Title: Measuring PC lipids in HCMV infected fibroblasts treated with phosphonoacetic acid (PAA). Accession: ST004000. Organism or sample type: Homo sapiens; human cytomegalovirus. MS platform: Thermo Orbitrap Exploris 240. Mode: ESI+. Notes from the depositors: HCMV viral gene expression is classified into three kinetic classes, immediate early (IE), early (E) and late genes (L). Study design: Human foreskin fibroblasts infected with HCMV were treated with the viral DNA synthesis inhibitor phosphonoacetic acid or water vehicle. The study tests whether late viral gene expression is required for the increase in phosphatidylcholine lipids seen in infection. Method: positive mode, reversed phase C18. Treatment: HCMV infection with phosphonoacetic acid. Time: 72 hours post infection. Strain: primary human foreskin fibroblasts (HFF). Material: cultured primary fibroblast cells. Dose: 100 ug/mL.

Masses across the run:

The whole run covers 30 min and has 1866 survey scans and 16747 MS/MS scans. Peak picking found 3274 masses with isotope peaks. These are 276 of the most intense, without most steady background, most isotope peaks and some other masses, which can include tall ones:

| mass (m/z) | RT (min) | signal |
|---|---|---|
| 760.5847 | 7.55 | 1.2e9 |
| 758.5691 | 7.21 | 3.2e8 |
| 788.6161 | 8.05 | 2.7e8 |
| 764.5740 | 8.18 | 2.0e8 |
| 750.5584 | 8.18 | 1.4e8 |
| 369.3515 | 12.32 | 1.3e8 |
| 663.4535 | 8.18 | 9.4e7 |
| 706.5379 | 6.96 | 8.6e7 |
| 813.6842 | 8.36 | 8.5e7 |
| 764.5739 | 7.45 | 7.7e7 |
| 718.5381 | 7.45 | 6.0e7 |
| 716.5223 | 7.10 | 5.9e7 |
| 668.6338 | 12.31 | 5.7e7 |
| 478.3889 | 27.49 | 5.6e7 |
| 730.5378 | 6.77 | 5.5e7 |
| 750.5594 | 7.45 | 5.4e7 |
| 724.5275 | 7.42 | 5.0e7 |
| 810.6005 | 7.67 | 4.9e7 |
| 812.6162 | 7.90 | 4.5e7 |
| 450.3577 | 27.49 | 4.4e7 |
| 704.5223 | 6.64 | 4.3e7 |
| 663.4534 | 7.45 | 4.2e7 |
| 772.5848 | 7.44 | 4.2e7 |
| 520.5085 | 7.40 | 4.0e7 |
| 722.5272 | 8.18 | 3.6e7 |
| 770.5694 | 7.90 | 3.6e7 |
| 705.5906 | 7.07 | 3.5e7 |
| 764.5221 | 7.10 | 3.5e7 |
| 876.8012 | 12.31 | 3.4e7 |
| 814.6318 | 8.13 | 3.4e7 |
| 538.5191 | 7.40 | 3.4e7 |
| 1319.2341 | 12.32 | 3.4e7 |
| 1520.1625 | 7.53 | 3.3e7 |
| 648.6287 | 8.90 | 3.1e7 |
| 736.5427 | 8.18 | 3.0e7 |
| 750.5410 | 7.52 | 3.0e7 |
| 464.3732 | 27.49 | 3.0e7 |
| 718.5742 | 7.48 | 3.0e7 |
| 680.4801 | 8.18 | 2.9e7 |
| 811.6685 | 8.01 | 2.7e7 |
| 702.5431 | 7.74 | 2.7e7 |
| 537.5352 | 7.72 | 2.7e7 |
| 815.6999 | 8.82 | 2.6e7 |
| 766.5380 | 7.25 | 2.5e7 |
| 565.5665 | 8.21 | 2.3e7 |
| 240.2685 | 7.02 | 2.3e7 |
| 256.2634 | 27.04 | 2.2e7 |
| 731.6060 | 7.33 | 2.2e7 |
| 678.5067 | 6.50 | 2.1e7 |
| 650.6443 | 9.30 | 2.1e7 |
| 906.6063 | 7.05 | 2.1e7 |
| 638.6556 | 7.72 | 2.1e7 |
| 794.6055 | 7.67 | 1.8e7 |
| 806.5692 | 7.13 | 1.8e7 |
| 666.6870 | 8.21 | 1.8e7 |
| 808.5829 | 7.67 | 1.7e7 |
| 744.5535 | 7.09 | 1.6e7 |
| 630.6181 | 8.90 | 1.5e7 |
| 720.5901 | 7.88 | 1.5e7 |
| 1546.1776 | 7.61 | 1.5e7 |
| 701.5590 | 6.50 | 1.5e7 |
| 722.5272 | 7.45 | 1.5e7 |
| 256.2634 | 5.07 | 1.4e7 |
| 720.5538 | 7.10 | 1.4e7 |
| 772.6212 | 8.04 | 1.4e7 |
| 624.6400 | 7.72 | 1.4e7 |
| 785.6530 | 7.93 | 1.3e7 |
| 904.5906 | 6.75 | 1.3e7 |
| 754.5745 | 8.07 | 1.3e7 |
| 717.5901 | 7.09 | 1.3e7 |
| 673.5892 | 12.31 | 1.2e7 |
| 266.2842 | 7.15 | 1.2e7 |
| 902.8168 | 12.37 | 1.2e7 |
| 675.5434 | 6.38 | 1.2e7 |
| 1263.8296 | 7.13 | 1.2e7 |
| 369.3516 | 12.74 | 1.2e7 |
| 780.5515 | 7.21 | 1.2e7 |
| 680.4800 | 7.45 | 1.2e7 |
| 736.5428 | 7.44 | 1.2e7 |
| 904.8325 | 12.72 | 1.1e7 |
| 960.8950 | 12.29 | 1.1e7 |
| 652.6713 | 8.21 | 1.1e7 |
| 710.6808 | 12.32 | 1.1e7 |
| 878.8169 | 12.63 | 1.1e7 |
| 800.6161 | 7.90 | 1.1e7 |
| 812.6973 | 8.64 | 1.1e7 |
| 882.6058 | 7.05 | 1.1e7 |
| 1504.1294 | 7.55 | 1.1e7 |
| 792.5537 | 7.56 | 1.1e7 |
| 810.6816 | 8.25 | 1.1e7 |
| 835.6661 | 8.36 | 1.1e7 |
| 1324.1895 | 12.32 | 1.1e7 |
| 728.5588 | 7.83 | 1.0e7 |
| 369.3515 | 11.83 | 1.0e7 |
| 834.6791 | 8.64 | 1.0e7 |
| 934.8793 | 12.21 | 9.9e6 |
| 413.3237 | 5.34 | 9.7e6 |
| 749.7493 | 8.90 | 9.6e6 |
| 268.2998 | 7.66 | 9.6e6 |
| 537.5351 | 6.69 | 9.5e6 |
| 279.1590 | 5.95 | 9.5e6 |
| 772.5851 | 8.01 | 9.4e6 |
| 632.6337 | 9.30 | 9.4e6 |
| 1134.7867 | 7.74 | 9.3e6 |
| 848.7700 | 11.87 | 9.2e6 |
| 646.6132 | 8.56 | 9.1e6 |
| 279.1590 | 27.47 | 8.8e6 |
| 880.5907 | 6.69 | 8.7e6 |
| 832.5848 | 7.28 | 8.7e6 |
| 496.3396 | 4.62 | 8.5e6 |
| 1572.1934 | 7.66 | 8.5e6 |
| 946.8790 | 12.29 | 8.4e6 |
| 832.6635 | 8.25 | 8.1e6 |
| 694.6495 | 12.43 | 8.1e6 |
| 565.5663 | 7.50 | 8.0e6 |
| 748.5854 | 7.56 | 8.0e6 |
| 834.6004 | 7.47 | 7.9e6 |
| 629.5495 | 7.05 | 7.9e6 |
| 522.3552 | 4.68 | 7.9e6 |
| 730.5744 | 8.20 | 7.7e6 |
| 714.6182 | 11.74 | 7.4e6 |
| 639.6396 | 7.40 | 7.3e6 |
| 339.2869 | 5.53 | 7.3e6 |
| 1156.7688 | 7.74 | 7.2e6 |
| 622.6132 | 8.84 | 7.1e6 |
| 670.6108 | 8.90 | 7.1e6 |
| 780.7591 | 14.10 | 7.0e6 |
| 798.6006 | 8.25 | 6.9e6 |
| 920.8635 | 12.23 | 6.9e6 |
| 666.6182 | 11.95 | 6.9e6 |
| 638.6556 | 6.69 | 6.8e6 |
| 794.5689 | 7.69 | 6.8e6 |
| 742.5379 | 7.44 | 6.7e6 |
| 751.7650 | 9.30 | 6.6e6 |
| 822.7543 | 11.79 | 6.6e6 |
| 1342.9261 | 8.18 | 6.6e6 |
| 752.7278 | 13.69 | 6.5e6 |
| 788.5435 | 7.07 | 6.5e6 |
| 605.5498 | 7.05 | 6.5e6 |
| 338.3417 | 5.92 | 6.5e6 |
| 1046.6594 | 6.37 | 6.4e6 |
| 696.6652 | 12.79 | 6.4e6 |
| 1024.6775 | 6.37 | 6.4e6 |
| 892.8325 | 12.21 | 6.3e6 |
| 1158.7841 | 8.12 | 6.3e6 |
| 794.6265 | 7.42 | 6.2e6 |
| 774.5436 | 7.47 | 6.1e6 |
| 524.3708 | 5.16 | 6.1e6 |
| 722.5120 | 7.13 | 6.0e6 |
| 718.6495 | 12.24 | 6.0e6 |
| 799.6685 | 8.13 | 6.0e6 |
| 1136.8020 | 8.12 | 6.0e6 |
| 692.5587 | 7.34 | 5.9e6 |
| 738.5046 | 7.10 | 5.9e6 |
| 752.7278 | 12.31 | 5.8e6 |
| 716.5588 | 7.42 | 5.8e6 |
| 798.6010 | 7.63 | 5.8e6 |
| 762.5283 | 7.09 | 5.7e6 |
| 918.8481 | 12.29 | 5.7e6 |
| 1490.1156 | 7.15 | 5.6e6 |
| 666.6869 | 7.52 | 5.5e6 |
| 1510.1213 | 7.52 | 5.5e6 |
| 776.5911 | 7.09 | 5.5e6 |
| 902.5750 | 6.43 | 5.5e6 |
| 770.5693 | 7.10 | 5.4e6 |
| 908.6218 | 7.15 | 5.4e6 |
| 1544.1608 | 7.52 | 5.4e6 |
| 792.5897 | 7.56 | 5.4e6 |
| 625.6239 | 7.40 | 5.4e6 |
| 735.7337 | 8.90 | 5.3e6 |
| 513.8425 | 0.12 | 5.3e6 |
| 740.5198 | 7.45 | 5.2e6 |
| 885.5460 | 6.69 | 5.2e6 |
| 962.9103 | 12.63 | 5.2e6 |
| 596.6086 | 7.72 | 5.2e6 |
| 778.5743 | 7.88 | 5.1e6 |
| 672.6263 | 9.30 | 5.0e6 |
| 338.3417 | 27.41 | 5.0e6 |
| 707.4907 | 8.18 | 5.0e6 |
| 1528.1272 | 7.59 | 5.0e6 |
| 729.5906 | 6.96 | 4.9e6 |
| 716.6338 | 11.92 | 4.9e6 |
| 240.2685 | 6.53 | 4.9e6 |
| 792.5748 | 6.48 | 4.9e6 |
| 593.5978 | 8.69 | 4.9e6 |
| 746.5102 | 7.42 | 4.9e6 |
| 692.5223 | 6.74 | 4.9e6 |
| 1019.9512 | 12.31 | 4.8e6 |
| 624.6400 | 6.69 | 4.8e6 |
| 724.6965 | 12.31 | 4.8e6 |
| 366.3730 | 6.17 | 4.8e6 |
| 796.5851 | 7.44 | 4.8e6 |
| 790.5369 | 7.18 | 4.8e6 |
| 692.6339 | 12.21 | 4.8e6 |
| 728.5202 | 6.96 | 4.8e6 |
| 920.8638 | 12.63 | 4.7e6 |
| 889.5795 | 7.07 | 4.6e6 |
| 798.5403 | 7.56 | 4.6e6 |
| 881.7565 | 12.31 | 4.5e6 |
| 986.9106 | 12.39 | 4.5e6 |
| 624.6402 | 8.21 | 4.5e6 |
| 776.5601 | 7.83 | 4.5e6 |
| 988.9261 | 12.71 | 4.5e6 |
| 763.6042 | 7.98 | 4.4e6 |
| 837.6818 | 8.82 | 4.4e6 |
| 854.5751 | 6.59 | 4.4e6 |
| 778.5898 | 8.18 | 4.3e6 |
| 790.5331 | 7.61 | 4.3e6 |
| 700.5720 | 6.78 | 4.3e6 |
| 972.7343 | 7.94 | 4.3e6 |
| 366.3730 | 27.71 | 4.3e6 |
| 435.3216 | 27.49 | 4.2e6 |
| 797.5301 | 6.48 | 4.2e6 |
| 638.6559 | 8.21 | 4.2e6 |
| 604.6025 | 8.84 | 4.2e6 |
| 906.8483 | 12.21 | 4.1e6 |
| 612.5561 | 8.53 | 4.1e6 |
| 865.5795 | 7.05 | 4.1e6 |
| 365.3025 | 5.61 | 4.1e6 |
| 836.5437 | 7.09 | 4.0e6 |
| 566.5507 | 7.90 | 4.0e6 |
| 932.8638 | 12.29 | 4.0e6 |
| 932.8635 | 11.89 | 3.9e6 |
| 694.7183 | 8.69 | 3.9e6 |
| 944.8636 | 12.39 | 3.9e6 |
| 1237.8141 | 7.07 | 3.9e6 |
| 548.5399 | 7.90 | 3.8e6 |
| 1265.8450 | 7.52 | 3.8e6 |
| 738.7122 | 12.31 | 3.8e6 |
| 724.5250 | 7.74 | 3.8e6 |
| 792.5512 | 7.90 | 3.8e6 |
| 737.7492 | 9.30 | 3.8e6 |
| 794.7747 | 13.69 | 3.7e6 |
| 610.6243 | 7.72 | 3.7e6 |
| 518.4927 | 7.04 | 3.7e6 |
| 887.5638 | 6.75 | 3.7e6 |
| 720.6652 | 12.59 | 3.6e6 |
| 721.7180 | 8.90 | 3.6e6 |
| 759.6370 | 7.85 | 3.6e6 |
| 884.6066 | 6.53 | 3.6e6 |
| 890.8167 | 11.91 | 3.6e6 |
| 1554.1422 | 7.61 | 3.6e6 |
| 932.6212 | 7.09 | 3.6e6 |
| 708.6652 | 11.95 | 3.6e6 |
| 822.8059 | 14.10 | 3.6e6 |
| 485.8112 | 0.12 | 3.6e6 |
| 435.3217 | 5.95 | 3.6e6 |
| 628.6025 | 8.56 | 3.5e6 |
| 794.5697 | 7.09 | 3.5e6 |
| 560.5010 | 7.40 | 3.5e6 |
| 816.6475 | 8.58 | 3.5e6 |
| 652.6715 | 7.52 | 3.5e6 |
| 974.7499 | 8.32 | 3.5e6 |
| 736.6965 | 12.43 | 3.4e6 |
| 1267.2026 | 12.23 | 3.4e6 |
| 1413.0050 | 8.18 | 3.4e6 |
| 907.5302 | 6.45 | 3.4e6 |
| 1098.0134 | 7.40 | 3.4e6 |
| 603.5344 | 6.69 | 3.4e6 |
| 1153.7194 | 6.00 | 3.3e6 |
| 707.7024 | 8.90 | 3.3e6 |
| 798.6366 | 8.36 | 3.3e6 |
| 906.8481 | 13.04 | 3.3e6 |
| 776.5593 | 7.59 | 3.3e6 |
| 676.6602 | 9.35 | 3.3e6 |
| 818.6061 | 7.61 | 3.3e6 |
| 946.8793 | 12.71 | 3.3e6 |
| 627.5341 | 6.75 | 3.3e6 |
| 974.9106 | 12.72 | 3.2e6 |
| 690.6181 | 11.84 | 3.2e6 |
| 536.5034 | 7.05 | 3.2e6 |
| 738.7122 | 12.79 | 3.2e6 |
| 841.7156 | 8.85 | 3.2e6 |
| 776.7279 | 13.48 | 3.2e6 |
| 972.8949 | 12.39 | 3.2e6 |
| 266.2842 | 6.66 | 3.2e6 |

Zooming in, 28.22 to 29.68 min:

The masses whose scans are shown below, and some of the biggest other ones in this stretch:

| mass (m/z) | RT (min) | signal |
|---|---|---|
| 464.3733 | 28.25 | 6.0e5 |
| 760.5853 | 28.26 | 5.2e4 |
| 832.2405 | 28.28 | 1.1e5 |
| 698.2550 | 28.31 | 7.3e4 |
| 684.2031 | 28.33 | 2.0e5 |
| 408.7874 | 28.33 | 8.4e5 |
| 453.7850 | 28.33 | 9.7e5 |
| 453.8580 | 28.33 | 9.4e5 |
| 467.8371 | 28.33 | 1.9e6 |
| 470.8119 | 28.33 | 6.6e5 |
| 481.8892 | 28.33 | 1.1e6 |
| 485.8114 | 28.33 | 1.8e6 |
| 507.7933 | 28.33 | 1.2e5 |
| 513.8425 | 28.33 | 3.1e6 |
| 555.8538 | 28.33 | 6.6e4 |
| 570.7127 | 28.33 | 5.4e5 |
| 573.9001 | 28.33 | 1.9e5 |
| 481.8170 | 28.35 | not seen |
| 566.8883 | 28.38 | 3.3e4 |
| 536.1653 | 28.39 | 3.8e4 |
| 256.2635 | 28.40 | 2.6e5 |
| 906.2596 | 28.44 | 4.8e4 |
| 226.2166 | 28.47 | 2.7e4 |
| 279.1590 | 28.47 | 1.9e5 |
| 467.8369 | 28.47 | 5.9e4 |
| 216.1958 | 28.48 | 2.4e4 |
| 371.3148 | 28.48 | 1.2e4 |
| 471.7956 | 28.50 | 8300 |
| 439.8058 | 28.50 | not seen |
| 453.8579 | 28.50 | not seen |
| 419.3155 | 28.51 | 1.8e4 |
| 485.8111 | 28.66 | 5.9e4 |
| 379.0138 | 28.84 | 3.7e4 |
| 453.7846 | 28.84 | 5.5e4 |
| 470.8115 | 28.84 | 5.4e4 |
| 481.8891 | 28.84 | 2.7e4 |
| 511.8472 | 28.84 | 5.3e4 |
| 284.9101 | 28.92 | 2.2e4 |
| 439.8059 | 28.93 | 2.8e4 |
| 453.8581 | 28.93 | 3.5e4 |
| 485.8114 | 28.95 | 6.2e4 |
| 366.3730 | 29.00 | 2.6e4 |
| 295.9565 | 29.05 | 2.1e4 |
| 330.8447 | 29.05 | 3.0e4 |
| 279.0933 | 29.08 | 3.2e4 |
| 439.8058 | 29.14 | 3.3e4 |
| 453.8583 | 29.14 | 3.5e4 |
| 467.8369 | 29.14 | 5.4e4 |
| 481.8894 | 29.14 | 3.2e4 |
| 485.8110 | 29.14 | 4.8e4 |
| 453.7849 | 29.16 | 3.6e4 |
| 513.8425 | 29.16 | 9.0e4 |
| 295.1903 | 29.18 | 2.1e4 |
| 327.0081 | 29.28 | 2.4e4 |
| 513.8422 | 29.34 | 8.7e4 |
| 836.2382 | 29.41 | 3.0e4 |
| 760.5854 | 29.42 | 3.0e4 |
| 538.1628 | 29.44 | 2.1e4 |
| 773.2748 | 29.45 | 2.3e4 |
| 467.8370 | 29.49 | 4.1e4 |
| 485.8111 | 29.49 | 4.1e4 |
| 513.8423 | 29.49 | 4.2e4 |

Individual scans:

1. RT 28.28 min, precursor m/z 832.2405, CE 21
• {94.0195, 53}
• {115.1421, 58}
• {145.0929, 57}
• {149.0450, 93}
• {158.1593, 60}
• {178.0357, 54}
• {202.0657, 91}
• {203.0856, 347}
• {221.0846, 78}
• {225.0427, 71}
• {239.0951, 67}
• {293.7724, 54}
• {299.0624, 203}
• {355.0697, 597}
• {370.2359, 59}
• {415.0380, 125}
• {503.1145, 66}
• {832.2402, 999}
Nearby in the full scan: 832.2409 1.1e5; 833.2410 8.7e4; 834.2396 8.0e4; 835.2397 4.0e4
Reads as siloxane background ion.

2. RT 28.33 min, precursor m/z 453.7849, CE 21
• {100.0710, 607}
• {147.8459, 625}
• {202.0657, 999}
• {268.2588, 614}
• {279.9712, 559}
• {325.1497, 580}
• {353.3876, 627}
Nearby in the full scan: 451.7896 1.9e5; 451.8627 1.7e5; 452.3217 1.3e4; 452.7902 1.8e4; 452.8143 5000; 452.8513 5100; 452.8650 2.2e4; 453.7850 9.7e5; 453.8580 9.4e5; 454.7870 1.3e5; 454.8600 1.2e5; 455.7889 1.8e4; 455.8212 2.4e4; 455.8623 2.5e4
Reads as inorganic or metal-containing ion. This scan alone may not settle the call.

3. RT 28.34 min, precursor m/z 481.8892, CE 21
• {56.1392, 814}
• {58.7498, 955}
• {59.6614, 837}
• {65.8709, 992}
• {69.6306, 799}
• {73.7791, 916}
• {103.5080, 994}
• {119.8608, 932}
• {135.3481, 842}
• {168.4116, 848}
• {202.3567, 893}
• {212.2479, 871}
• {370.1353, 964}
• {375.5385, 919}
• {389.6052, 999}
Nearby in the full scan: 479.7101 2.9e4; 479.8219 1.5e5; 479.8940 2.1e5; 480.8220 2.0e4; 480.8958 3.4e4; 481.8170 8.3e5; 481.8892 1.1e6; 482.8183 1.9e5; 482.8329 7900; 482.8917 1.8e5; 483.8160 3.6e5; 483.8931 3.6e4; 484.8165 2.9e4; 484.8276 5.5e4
Reads as inorganic or metal-containing ion. This scan alone may not settle the call.

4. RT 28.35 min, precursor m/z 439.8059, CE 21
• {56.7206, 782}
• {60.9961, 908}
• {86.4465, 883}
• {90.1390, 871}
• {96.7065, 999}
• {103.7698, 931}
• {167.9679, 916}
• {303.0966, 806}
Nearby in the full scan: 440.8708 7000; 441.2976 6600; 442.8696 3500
Reads as inorganic or metal-containing ion. This scan alone may not settle the call.

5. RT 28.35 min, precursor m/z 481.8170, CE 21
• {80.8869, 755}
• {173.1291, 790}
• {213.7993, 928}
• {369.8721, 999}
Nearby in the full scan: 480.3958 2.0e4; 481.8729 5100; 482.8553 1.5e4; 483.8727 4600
Reads as inorganic or metal-containing ion.

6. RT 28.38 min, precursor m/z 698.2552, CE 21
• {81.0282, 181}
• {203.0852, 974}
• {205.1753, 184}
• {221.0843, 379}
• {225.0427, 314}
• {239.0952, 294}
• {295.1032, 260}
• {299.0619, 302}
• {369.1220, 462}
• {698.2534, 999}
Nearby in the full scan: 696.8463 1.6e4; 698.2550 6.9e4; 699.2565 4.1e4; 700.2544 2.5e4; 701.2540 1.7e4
Reads as siloxane background ion. This scan alone may not settle the call.

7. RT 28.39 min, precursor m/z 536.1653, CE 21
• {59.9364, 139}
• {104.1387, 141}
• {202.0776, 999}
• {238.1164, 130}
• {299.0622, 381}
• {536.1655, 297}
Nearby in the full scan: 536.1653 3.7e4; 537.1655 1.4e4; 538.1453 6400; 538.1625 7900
Reads as siloxane background ion. This scan alone may not settle the call.

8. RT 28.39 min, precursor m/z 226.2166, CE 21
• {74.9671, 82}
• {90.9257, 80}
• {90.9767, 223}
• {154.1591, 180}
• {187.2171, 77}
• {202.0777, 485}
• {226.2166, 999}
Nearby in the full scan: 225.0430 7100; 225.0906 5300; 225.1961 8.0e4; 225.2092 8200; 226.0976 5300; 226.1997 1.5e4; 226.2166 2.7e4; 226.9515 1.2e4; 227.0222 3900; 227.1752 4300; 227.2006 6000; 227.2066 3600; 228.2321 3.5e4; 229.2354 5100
The ion is C14H28NO+. This scan alone may not settle the call.

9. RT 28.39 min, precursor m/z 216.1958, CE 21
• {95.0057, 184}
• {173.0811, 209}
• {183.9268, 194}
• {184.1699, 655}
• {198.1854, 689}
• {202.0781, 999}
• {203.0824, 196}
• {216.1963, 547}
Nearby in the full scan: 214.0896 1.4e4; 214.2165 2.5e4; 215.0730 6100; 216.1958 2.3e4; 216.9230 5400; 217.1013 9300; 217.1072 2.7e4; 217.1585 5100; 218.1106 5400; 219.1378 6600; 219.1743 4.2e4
The ion is C12H26NO2+.

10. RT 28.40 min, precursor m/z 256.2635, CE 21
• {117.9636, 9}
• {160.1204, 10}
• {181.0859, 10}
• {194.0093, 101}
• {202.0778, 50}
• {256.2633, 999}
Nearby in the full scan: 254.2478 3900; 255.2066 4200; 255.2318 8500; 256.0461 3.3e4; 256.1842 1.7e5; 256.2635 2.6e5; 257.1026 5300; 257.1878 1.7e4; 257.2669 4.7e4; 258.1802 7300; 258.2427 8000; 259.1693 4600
Ion formula probably C16H34NO+. May be an in-source fragment.

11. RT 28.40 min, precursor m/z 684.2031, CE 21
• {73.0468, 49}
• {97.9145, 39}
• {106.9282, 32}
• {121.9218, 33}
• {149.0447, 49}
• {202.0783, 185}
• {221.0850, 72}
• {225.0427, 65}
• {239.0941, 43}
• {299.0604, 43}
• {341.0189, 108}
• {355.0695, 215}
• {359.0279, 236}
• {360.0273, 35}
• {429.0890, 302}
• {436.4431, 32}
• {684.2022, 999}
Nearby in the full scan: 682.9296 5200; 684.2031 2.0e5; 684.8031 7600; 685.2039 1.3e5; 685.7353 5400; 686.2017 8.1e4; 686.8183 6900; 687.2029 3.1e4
Reads as siloxane background ion.

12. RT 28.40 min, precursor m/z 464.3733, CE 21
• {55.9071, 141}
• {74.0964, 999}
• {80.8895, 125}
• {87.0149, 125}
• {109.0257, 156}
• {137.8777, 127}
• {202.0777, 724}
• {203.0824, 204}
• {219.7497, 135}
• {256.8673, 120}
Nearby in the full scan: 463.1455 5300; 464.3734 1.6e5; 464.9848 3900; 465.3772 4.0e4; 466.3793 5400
Ion formula probably C28H50NO4+. This scan alone may not settle the call.

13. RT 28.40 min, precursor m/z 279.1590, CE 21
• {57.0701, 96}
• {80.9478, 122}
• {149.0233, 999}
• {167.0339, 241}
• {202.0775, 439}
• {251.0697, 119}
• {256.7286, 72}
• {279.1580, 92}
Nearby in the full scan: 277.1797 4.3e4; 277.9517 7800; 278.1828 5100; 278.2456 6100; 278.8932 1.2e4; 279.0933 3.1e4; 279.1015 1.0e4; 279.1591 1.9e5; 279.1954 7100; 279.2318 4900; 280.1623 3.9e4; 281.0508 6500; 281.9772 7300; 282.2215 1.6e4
[M+H]+ of C16H22O4; best candidate, uncertain: MEHP, CCCCC(CC)COC(=O)c1ccccc1C(=O)O. Class: Benzene and substituted derivatives.
Chance of each structure for C16H22O4 [M+H]+:
  MEHP, CCCCC(CC)COC(=O)c1ccccc1C(=O)O (0.63)
  Octyl hydrogen phthalate, CCCCCCCCOC(=O)c1ccccc1C(=O)O (0.04)
  something else (0.33)
Annotated peaks:
  57.0701 C4H9+
  149.0233 C8H5O3+
  167.0339 C8H7O4+
  279.1580 precursor

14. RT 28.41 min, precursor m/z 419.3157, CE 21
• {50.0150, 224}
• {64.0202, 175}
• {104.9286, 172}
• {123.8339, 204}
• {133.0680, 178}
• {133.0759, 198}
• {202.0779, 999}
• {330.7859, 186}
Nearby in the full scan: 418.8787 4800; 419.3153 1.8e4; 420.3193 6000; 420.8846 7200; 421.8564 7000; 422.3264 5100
Ion formula probably C26H43O4+. This scan alone may not settle the call.

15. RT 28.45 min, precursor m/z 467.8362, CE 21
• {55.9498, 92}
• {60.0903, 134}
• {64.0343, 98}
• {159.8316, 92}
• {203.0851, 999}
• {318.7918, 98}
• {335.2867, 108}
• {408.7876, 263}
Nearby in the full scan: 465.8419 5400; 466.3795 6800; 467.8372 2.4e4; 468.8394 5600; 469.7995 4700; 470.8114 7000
Reads as inorganic or metal-containing ion.

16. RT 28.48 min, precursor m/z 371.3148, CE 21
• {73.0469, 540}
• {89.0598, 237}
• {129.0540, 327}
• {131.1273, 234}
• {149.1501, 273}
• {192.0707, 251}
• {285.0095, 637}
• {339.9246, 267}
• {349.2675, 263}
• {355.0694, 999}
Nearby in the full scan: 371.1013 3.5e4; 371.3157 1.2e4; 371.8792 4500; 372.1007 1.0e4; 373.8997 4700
Reads as siloxane background ion. This scan alone may not settle the call. The spectrum may be mixed.

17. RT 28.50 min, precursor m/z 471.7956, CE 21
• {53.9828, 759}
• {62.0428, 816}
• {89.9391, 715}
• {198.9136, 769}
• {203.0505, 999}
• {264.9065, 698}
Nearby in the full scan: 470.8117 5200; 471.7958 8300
Reads as inorganic or metal-containing ion.

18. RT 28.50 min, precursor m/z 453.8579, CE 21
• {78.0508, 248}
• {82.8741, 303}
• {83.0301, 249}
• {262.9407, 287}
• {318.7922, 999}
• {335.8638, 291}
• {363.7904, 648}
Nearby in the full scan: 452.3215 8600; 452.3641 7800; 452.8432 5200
Reads as inorganic or metal-containing ion.

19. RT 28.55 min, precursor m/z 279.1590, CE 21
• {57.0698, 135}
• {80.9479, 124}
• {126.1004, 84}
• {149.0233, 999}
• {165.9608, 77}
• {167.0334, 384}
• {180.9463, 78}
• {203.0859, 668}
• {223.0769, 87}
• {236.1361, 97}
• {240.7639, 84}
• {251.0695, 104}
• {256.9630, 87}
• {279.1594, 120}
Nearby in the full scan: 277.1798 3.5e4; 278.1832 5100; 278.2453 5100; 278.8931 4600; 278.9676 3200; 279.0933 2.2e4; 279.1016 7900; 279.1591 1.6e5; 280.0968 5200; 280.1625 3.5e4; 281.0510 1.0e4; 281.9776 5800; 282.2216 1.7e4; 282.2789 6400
Likely formula C16H22O4 ([M+H]+, ion C16H23O4+). Class: Benzene and substituted derivatives. This scan alone may not settle the call.
Chance of each structure for C16H22O4 [M+H]+:
  Octyl hydrogen phthalate, CCCCCCCCOC(=O)c1ccccc1C(=O)O (0.26)
  O=C1CCC2(CC1)OOC1(O2)C2CC3CC(C2)CC1C3 (0.06)
  Diisobutyl phthalate, CC(C)COC(=O)c1ccccc1C(=O)OCC(C)C (0.04)
  something else (0.64)
Annotated peaks:
  57.0698 C4H9+
  149.0233 C8H5O3+
  167.0334 C8H7O4+
  279.1594 precursor

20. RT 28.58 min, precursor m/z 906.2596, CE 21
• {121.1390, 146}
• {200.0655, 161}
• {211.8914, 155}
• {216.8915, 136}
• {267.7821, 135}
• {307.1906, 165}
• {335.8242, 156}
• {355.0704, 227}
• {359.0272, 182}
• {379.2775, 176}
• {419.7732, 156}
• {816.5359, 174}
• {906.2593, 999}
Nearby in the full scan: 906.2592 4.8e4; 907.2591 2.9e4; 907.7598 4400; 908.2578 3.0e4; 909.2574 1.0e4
Reads as siloxane background ion. This scan alone may not settle the call.

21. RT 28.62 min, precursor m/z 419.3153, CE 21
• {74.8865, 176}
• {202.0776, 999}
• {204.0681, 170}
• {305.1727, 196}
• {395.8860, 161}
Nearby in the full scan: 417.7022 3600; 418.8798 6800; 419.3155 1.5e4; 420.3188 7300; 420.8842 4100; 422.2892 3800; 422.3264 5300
Ion formula probably C26H43O4+. This scan alone may not settle the call.

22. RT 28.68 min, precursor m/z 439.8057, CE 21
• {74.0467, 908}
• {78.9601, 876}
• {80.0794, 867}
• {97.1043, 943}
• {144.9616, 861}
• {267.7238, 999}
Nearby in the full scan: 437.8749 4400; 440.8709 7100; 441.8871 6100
Reads as inorganic or metal-containing ion. This scan alone may not settle the call.

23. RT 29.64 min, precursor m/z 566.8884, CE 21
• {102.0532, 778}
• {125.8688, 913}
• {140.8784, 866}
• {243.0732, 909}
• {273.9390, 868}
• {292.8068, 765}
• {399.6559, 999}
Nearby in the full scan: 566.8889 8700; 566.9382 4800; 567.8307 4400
Reads as salt cluster ion.

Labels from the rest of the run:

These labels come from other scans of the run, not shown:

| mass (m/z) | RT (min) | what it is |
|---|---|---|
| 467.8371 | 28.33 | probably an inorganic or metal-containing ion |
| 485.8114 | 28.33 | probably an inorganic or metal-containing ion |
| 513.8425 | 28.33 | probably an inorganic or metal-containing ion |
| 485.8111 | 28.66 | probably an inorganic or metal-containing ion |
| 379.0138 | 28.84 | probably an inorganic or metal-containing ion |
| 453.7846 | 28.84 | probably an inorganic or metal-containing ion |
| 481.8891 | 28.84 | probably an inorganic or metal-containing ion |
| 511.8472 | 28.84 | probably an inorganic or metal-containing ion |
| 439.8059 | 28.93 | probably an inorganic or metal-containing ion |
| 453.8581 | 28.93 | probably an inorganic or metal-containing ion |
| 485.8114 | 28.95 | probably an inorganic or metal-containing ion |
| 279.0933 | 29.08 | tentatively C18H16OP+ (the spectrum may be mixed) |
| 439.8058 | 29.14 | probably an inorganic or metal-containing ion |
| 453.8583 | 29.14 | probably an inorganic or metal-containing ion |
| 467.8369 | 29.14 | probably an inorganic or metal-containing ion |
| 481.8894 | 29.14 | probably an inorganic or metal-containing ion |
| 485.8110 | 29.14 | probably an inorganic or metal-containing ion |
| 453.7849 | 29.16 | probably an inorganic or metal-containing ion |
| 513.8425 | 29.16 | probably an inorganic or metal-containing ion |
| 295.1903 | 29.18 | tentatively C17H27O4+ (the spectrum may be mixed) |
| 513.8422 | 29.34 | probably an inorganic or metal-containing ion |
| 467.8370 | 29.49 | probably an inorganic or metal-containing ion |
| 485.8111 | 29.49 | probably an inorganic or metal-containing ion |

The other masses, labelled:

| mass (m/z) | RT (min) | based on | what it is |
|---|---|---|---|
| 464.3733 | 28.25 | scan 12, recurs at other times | tentatively C28H50NO4+ (perhaps background, or a peak's tail) |
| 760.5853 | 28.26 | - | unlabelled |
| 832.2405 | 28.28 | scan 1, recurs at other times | probably a siloxane background ion (perhaps background, or a peak's tail) |
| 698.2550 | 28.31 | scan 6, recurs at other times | probably a siloxane background ion (perhaps background, or a peak's tail) |
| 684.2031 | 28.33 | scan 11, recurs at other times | probably a siloxane background ion (perhaps background, or a peak's tail) |
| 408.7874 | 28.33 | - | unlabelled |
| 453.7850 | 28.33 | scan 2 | probably an inorganic or metal-containing ion |
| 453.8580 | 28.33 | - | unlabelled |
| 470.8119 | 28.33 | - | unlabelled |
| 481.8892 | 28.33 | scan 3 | probably an inorganic or metal-containing ion |
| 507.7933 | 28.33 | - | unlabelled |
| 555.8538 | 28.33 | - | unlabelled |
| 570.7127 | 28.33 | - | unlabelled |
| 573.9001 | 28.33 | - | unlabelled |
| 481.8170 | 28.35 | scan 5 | probably an inorganic or metal-containing ion (not in the survey scan, so doubtful) |
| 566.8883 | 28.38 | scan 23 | probably a salt cluster ion |
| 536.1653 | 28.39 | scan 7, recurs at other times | probably a siloxane background ion (perhaps background, or a peak's tail) |
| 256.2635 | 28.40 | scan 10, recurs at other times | tentatively C16H34NO+ (perhaps background, or a peak's tail) |
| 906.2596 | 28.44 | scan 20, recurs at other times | probably a siloxane background ion (perhaps background, or a peak's tail) |
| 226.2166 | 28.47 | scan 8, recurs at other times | probably C14H28NO+ (perhaps background, or a peak's tail) |
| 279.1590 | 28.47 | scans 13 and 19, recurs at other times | tentatively MEHP, C16H22O4 [M+H]+, usually a lab contaminant (perhaps background, or a peak's tail) |
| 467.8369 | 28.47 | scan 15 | probably an inorganic or metal-containing ion |
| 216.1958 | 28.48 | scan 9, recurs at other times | probably C12H26NO2+ (perhaps background, or a peak's tail) |
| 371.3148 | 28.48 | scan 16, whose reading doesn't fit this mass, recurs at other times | unlabelled (perhaps background, or a peak's tail) |
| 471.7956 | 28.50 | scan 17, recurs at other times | probably an inorganic or metal-containing ion (perhaps background, or a peak's tail) |
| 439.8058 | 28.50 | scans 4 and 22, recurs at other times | probably an inorganic or metal-containing ion (not in the survey scan, so doubtful) (perhaps background, or a peak's tail) |
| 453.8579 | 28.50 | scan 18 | probably an inorganic or metal-containing ion (not in the survey scan, so doubtful) |
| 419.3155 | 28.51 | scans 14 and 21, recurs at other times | tentatively C26H43O4+ (perhaps background, or a peak's tail) |
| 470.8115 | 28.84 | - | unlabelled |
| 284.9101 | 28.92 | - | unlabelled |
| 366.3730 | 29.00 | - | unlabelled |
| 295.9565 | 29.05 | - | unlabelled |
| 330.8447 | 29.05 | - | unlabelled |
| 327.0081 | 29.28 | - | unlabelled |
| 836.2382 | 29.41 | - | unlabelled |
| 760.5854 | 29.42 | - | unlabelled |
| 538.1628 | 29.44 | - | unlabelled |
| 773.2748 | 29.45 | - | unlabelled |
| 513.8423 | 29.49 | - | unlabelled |